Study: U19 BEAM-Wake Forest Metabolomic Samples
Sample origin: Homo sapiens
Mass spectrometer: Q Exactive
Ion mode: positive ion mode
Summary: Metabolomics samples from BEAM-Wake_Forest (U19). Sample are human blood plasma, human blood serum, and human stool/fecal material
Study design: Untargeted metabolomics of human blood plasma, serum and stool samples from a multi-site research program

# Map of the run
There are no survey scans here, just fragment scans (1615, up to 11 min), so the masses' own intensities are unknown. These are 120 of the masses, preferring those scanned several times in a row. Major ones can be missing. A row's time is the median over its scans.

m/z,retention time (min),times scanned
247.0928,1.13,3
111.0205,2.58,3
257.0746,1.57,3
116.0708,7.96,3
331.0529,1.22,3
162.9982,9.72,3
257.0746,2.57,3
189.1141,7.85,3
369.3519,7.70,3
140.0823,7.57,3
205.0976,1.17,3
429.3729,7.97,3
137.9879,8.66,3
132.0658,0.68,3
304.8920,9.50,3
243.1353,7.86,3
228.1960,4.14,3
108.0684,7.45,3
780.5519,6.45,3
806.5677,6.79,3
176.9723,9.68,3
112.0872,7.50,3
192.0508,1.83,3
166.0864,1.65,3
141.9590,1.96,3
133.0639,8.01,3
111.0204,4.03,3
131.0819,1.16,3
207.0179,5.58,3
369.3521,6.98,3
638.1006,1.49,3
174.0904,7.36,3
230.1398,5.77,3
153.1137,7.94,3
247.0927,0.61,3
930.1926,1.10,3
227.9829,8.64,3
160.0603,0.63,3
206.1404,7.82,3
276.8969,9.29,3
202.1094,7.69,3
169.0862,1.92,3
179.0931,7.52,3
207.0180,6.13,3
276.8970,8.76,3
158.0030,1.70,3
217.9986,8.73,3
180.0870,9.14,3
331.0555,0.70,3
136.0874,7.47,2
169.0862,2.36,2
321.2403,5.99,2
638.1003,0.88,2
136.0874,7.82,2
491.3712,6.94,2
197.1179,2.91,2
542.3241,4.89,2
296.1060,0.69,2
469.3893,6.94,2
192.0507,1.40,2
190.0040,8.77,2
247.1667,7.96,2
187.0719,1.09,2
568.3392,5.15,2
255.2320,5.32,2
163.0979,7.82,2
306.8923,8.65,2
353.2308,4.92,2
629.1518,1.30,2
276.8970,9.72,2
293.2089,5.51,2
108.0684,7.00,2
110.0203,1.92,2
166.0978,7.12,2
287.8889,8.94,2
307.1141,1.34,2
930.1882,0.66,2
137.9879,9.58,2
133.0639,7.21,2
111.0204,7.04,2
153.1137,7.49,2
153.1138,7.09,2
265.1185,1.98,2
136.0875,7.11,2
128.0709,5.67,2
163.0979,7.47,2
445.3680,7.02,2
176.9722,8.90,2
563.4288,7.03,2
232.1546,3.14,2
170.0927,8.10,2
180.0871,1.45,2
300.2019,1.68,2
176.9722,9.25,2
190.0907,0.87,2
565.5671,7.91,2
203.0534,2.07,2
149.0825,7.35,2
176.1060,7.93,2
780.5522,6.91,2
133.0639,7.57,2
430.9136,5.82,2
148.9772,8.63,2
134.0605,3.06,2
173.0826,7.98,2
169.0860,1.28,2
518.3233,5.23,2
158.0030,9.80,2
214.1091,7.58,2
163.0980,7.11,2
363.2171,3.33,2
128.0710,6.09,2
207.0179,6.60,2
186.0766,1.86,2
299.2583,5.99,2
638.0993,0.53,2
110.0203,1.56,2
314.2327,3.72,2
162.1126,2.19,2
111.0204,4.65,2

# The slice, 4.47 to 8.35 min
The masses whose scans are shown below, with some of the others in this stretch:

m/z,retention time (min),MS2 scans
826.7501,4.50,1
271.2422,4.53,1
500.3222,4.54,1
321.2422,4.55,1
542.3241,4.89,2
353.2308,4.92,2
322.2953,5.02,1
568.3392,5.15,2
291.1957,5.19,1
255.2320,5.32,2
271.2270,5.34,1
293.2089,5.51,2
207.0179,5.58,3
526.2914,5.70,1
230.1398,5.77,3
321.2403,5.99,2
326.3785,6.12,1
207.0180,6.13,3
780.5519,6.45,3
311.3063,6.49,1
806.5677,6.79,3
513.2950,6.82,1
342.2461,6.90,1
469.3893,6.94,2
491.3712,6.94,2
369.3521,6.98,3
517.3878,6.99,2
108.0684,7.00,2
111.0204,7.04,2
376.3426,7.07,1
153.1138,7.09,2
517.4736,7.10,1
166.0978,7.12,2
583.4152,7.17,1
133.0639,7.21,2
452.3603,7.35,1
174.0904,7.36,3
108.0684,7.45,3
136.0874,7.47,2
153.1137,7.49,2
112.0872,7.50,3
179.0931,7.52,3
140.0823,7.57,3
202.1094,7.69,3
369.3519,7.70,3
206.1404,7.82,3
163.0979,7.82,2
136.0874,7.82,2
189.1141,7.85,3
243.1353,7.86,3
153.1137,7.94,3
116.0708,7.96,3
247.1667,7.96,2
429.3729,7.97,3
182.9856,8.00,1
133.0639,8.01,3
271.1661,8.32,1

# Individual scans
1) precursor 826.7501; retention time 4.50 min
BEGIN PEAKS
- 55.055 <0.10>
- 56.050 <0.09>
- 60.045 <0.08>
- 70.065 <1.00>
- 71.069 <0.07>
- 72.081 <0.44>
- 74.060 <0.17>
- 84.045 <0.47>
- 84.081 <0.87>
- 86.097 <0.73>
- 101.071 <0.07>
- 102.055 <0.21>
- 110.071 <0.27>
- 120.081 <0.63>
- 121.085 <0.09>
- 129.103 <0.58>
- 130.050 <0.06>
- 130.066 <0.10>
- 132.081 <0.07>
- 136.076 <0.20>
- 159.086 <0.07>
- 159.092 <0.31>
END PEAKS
By mass alone: 159.092 C10H11N2+, 136.076 C8H10NO+, 132.081 C9H10N+, 130.066 C9H8N+, 130.050 C5H8NO3+, 129.103 C6H13N2O+, 120.081 C8H10N+, 110.071 C5H8N3+, 102.055 C4H8NO2+, 101.071 C4H9N2O+, 86.097 C5H12N+, 84.081 C5H10N+, 84.045 C4H6NO+, 74.060 C3H8NO+, 72.081 C4H10N+, 70.065 C4H8N+, 60.045 C2H6NO+, 56.050 C3H6N+.

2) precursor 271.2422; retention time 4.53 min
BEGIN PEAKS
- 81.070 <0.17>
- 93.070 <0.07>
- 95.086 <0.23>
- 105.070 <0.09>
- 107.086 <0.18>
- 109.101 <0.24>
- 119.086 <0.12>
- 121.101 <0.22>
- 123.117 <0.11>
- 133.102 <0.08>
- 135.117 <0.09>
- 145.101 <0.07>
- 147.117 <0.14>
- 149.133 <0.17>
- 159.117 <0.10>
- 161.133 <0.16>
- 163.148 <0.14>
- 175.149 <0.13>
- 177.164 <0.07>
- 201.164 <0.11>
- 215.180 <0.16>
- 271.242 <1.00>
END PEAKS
Ion formula C20H31+; adduct and structure open. Confidence 1.00.
Annotated peaks: 271.242: C20H31+ precursor; 215.180: C16H23+ (C4H8 lost); 201.164: C15H21+ (C5H10 lost); 177.164: C13H21+ (C7H10 lost); 175.149: C13H19+ (C7H12 lost); 163.148: C12H19+; 161.133: C12H17+; 159.117: C12H15+; 149.133: C11H17+; 147.117: C11H15+; 145.101: C11H13+; 135.117: C10H15+; 133.102: C10H13+; 123.117: C9H15+; 121.101: C9H13+; 119.086: C9H11+; 109.101: C8H13+; 107.086: C8H11+; 105.070: C8H9+; 95.086: C7H11+; 93.070: C7H9+; 81.070: C6H9+

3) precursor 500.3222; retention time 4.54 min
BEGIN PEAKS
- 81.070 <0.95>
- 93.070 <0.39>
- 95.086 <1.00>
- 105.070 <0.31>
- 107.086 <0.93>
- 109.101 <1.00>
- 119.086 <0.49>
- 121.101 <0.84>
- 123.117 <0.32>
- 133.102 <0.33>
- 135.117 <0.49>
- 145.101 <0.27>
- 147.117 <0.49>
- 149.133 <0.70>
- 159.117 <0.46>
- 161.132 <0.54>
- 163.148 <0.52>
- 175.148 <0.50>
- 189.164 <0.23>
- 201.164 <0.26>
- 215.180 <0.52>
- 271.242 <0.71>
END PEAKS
C26H46NO8+; most likely C26H42O8 as [M+NH4]+. No structure assigned. Confidence 0.96.
Annotated peaks: 271.242: C20H31+; 215.180: C16H23+; 201.164: C15H21+; 189.164: C14H21+; 175.148: C13H19+; 163.148: C12H19+; 161.132: C12H17+; 159.117: C12H15+; 149.133: C11H17+; 147.117: C11H15+; 145.101: C11H13+; 135.117: C10H15+; 133.102: C10H13+; 123.117: C9H15+; 121.101: C9H13+; 119.086: C9H11+; 109.101: C8H13+; 107.086: C8H11+; 105.070: C8H9+; 95.086: C7H11+; 93.070: C7H9+; 81.070: C6H9+

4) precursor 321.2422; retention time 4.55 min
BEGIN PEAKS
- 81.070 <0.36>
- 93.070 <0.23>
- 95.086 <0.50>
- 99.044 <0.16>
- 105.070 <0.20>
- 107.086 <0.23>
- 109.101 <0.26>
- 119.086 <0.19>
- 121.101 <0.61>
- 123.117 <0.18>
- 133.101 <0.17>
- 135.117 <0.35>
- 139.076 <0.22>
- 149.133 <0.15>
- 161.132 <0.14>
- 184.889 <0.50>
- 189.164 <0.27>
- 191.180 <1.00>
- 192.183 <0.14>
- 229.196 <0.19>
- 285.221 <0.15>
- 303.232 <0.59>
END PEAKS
C20H33O3+; most likely C20H32O3 as [M+H]+. No structure assigned. Confidence 0.82.
Annotated peaks: 303.232: C20H31O2+ (H2O lost); 285.221: C20H29O+ (2 H2O lost); 229.196: C17H25+ (C3H8O3 lost); 191.180: C14H23+; 189.164: C14H21+; 161.132: C12H17+; 149.133: C11H17+; 139.076: C8H11O2+; 135.117: C10H15+; 133.101: C10H13+; 123.117: C9H15+; 121.101: C9H13+; 119.086: C9H11+; 109.101: C8H13+; 107.086: C8H11+; 105.070: C8H9+; 99.044: C5H7O2+; 95.086: C7H11+; 93.070: C7H9+; 81.070: C6H9+

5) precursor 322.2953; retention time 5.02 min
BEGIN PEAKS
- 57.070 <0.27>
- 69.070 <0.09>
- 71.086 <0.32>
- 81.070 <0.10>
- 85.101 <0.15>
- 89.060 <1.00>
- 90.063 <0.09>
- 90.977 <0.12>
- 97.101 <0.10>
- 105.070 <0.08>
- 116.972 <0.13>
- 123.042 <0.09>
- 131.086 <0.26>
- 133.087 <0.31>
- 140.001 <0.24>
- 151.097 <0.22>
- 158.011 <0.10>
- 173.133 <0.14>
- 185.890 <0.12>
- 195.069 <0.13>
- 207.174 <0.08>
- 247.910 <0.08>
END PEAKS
C17H40NO4+; most likely C17H36O4 as [M+NH4]+. No structure assigned. Confidence 0.87. Class: Organooxygen compounds.
Possible structures for C17H36O4 [M+NH4]+ (probability): 2-[2-(2-undecoxyethoxy)ethoxy]ethanol, CCCCCCCCCCCOCCOCCOCCO: 28%; 2-[2-[2-(9-methyldecoxy)ethoxy]ethoxy]ethanol, CC(C)CCCCCCCCOCCOCCOCCO: 8%; 2-[2-[2-(8-methyldecoxy)ethoxy]ethoxy]ethanol, CCC(C)CCCCCCCOCCOCCOCCO: 6%; something else: 58%
Annotated peaks: 151.097: C6H15O4+; 105.070: C8H9+; 97.101: C7H13+; 85.101: C6H13+; 81.070: C6H9+; 71.086: C5H11+; 69.070: C5H9+; 57.070: C4H9+

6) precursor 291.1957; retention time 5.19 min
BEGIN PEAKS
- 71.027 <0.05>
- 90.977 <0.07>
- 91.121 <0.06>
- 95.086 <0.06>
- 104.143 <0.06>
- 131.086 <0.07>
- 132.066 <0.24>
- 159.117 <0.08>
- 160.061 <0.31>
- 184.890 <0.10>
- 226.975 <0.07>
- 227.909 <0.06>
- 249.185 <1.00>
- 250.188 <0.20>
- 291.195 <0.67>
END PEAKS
C18H27O3+; most likely C18H26O3 as [M+H]+. No structure assigned. Confidence 0.81.
Possible structures for C18H26O3 [M+H]+ (probability): Inocoterone acetate, CCC1=C2CCC3(C)C(OC(C)=O)CCC3C2CCC1=O: 32%; CCCC1=C2CCC3C(OC(C)=O)CCC3C2CCC1=O: 9%; C=C1CC(C)(C(C)(C)C)C(=O)C2C1C(C(C)=O)C2C(C)=O: 8%; COc1cc(C)c(OC(C)=O)c2c1C(C)CCC2C(C)C: 6%; something else: 45%
Annotated peaks: 291.195: C18H27O3+ precursor; 249.185: C16H25O2+ (C2H2O lost); 159.117: C12H15+; 131.086: C10H11+; 95.086: C7H11+

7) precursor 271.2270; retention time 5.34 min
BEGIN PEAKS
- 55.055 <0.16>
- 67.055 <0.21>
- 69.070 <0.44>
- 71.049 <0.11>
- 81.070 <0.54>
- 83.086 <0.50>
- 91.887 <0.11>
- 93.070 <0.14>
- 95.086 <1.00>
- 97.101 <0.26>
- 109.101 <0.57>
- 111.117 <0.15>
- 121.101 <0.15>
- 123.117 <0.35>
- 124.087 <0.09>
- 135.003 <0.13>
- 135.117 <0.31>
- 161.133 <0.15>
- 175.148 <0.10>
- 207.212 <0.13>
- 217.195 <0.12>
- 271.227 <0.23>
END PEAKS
C16H31O3+; most likely C16H30O3 as [M+H]+. No structure assigned. Confidence 0.87.
Annotated peaks: 271.227: C16H31O3+ precursor; 217.195: C16H25+ (3 H2O lost); 207.212: C15H27+ (CH2O2 + H2O lost); 175.148: C13H19+; 135.117: C10H15+; 123.117: C9H15+; 121.101: C9H13+; 111.117: C8H15+; 109.101: C8H13+; 97.101: C7H13+; 95.086: C7H11+; 93.070: C7H9+; 83.086: C6H11+; 81.070: C6H9+; 71.049: C4H7O+; 69.070: C5H9+; 67.055: C5H7+; 55.055: C4H7+

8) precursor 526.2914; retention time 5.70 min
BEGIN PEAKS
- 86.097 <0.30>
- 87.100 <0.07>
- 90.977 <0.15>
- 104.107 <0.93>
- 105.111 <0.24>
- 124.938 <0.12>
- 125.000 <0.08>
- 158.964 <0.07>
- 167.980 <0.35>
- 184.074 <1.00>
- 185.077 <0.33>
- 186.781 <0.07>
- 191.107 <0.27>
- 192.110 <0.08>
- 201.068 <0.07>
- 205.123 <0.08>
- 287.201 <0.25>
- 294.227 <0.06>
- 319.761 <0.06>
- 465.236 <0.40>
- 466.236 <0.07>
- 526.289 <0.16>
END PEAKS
By mass alone: 104.107 C5H14NO+, 86.097 C5H12N+.

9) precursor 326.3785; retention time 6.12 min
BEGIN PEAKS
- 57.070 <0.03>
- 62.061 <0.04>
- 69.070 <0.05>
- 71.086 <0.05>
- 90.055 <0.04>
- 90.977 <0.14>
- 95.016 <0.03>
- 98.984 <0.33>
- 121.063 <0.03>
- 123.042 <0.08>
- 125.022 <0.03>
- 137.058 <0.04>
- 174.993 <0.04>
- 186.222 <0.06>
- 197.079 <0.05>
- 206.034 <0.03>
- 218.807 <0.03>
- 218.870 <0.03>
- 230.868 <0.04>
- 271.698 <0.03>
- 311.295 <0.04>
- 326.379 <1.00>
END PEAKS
Tentative composition C22H48N+. A better scan would help confirm this.

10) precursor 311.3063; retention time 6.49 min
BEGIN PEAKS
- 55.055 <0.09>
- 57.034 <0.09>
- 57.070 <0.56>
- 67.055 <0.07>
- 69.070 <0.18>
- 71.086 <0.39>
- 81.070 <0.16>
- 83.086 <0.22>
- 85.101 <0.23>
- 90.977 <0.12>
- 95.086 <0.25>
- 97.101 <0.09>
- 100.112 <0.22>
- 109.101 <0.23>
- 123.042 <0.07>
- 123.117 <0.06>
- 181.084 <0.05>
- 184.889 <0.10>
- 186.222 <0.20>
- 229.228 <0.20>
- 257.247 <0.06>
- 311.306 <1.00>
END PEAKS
[M+H]+ of C19H38N2O; probably 1-cyclohexyl-3-dodecylurea, CCCCCCCCCCCCNC(=O)NC1CCCCC1 or a near isomer. Confidence 0.78.
Possible structures for C19H38N2O [M+H]+ (probability): 1-cyclohexyl-3-dodecylurea, CCCCCCCCCCCCNC(=O)NC1CCCCC1: 47%; something else: 53%
Annotated peaks: 311.306: C19H39N2O+ precursor; 229.228: C13H29N2O+ (C6H10 lost); 186.222: C12H28N+; 123.117: C9H15+; 109.101: C8H13+; 100.112: C6H14N+; 97.101: C7H13+; 95.086: C7H11+; 85.101: C6H13+; 83.086: C6H11+; 81.070: C6H9+; 71.086: C5H11+; 69.070: C5H9+; 67.055: C5H7+; 57.070: C4H9+; 57.034: C3H5O+; 55.055: C4H7+

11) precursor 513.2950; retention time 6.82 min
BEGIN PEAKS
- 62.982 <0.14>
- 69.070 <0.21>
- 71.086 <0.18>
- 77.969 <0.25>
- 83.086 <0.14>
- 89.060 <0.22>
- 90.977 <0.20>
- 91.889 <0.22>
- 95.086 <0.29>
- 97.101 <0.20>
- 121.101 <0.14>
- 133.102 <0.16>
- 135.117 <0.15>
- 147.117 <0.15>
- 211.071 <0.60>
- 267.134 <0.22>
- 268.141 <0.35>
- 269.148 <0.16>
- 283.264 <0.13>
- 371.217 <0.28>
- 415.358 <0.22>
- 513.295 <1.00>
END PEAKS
By mass alone: 147.117 C11H15+, 135.117 C10H15+, 133.102 C10H13+, 121.101 C9H13+, 97.101 C7H13+, 95.086 C7H11+, 89.060 C4H9O2+, 83.086 C6H11+, 71.086 C5H11+, 69.070 C5H9+.

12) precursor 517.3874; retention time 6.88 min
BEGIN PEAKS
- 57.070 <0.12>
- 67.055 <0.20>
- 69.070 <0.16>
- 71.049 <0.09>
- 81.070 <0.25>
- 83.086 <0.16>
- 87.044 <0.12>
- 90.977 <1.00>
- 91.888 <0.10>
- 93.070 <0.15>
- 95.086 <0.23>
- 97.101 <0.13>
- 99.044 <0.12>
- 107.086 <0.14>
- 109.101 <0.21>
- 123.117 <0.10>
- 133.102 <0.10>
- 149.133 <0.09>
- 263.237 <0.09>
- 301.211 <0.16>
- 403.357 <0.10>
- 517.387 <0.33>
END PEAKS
Tentative composition C32H53O5+. A better scan would help confirm this. Confidence 0.65.
Annotated peaks: 517.387: C32H53O5+ precursor; 403.357: C27H47O2+; 263.237: C18H31O+; 149.133: C11H17+; 133.102: C10H13+; 123.117: C9H15+; 109.101: C8H13+; 107.086: C8H11+; 99.044: C5H7O2+; 97.101: C7H13+; 95.086: C7H11+; 93.070: C7H9+; 87.044: C4H7O2+; 83.086: C6H11+; 81.070: C6H9+; 71.049: C4H7O+; 69.070: C5H9+; 67.055: C5H7+; 57.070: C4H9+

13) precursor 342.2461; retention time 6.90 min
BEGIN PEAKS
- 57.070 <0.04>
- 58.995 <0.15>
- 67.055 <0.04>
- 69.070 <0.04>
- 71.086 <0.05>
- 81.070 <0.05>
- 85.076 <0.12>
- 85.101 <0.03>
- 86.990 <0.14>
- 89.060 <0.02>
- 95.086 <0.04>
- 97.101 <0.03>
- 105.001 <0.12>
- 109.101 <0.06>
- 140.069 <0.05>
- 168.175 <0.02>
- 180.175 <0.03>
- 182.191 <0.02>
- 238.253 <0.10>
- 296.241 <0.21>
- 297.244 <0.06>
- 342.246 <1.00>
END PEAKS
C19H36NO2S+; most likely C19H35NO2S as [M+H]+. No structure assigned. Confidence 0.77.
Possible structures for C19H35NO2S [M+H]+ (probability): CCCCCCCCCCCCCCCC1=NC(C(=O)O)CS1 (in silico): 15%; CCCCCCCC(CCCCCCC)C1=NC(C(=O)O)CS1 (in silico): 3%; something else: 82%
Annotated peaks: 342.246: C19H36NO2S+ precursor; 296.241: C18H34NS+ (CH2O2 lost); 238.253: C16H32N+; 182.191: C12H24N+; 180.175: C12H22N+; 168.175: C11H22N+; 109.101: C8H13+; 105.001: C3H5O2S+; 97.101: C7H13+; 95.086: C7H11+; 86.990: C3H3OS+; 85.101: C6H13+; 81.070: C6H9+; 71.086: C5H11+; 69.070: C5H9+; 67.055: C5H7+; 58.995: C2H3S+; 57.070: C4H9+

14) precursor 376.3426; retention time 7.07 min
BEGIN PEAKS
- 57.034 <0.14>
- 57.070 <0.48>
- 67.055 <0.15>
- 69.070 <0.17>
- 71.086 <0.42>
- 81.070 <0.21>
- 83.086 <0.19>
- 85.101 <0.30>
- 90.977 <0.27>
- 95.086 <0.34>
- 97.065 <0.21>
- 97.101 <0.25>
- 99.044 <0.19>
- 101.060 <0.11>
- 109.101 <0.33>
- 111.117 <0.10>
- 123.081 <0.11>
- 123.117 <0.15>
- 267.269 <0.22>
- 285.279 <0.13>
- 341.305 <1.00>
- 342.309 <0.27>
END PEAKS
Likely the lipid MG 18:0 (C21H42O4, [M+NH4]+). Confidence 0.77.
Annotated peaks: 341.305: C21H41O3+ (H2O + NH3 lost); 285.279: C18H37O2+ (C3H9NO2 lost); 267.269: C18H35O+; 123.117: C9H15+; 123.081: C8H11O+; 111.117: C8H15+; 109.101: C8H13+; 101.060: C5H9O2+; 99.044: C5H7O2+; 97.101: C7H13+; 97.065: C6H9O+; 95.086: C7H11+; 85.101: C6H13+; 83.086: C6H11+; 81.070: C6H9+; 71.086: C5H11+; 69.070: C5H9+; 67.055: C5H7+; 57.070: C4H9+; 57.034: C3H5O+

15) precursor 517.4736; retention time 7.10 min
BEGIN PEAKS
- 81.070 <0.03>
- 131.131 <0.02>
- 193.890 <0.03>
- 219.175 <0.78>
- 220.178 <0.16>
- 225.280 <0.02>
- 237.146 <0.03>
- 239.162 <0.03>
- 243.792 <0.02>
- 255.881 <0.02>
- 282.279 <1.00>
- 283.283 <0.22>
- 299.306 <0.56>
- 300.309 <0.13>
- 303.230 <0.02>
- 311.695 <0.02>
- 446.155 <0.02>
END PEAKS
Formula candidates: C33H61N2O2+, score 0.59. If right, neutral C33H60N2O2, [M+H]+. Assuming C33H61N2O2+: peaks explained: 299.306 C18H39N2O+, 282.279 C18H36NO+, 219.175 C15H23O+.

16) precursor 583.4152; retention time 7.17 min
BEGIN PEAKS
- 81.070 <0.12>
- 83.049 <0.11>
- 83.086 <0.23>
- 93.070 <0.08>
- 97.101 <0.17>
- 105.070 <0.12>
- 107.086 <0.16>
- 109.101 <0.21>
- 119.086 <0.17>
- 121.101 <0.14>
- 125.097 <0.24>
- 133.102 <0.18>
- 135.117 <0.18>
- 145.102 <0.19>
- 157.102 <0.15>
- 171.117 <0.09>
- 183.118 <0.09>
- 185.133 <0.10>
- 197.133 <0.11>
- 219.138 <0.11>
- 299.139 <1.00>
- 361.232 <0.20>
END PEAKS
C40H55O3+; most likely C40H54O3 as [M+H]+. No structure assigned. A better scan would help confirm this. Confidence 0.86.
Annotated peaks: 219.138: C14H19O2+; 197.133: C15H17+; 185.133: C14H17+; 183.118: C14H15+; 171.117: C13H15+; 157.102: C12H13+; 145.102: C11H13+; 135.117: C10H15+; 133.102: C10H13+; 125.097: C8H13O+; 121.101: C9H13+; 119.086: C9H11+; 109.101: C8H13+; 107.086: C8H11+; 105.070: C8H9+; 97.101: C7H13+; 93.070: C7H9+; 83.086: C6H11+; 83.049: C5H7O+; 81.070: C6H9+

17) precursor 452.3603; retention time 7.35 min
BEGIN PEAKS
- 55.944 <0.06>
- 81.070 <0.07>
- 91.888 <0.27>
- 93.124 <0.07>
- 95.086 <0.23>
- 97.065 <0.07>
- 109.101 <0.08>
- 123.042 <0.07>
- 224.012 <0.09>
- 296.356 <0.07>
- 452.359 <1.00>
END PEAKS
By mass alone: 109.101 C8H13+, 97.065 C6H9O+, 95.086 C7H11+, 81.070 C6H9+.

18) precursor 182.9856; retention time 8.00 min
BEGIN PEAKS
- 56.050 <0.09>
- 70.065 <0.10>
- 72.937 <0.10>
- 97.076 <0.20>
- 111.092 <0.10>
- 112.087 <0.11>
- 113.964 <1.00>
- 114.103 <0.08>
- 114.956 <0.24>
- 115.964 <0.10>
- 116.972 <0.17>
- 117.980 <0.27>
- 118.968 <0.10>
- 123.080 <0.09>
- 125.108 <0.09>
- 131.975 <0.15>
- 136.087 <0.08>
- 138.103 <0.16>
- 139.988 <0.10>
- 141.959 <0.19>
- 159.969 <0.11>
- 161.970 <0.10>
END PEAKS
Likely inorganic or metal-containing ion. Confidence 0.80.

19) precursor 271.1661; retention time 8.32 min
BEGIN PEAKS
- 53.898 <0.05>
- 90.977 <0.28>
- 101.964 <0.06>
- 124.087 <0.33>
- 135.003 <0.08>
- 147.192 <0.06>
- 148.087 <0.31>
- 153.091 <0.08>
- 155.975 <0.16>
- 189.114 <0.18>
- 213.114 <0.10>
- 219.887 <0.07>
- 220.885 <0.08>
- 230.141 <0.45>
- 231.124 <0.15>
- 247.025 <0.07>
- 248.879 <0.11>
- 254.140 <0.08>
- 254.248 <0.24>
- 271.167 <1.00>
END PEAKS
Losses from the precursor: NH3 to 254.140. By mass alone: 148.087 C8H10N3+, 124.087 C6H10N3+. Formula candidates: C14H19N6+, score 0.25.

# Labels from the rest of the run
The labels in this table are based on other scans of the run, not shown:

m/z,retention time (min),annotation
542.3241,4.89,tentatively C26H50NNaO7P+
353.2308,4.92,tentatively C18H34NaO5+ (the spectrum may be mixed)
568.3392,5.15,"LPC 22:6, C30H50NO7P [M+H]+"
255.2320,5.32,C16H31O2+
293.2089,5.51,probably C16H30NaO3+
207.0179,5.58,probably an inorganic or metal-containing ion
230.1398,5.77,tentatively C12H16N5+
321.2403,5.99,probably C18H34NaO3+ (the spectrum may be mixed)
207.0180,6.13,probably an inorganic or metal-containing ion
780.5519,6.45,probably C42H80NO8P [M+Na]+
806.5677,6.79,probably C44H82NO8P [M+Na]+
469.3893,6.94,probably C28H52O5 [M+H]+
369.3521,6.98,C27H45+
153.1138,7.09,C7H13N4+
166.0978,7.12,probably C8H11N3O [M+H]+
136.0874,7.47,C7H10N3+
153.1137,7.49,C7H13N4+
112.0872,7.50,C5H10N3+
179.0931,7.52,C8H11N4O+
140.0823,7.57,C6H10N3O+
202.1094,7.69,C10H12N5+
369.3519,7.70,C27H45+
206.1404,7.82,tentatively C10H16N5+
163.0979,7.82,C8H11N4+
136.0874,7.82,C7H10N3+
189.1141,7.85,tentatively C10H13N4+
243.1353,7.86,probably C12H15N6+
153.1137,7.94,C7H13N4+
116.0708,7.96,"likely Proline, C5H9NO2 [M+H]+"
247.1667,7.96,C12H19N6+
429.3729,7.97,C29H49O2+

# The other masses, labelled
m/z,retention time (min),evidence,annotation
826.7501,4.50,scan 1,no label
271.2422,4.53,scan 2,C20H31+
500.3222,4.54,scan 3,probably C26H42O8 [M+NH4]+
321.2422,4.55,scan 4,probably C20H32O3 [M+H]+
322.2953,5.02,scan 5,probably C17H36O4 [M+NH4]+
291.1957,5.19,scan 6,probably C18H26O3 [M+H]+
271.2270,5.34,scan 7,probably C16H30O3 [M+H]+
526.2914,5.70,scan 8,no label
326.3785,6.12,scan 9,tentatively C22H48N+
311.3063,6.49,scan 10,"likely 1-cyclohexyl-3-dodecylurea or an isomer, C19H38N2O [M+H]+, usually a lab contaminant"
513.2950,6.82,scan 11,no label
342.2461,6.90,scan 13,probably C19H35NO2S [M+H]+
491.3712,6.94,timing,probably [M+Na]+ of the molecule that gives 469.3893 (C28H52O5)
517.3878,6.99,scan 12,tentatively C32H53O5+
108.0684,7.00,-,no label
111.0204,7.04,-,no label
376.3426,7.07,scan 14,"likely MG 18:0, C21H42O4 [M+NH4]+"
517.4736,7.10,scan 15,no label
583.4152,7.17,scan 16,probably C40H54O3 [M+H]+
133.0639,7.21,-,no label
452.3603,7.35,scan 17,no label
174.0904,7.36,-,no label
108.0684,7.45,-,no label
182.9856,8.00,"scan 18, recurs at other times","probably an inorganic or metal-containing ion (perhaps background, or a peak's tail)"
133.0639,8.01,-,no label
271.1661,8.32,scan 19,no label

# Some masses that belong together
- At 6.94 min, 2 masses probably come from one molecule, C28H52O5: 469.3893 [M+H]+ and 491.3712 [M+Na]+.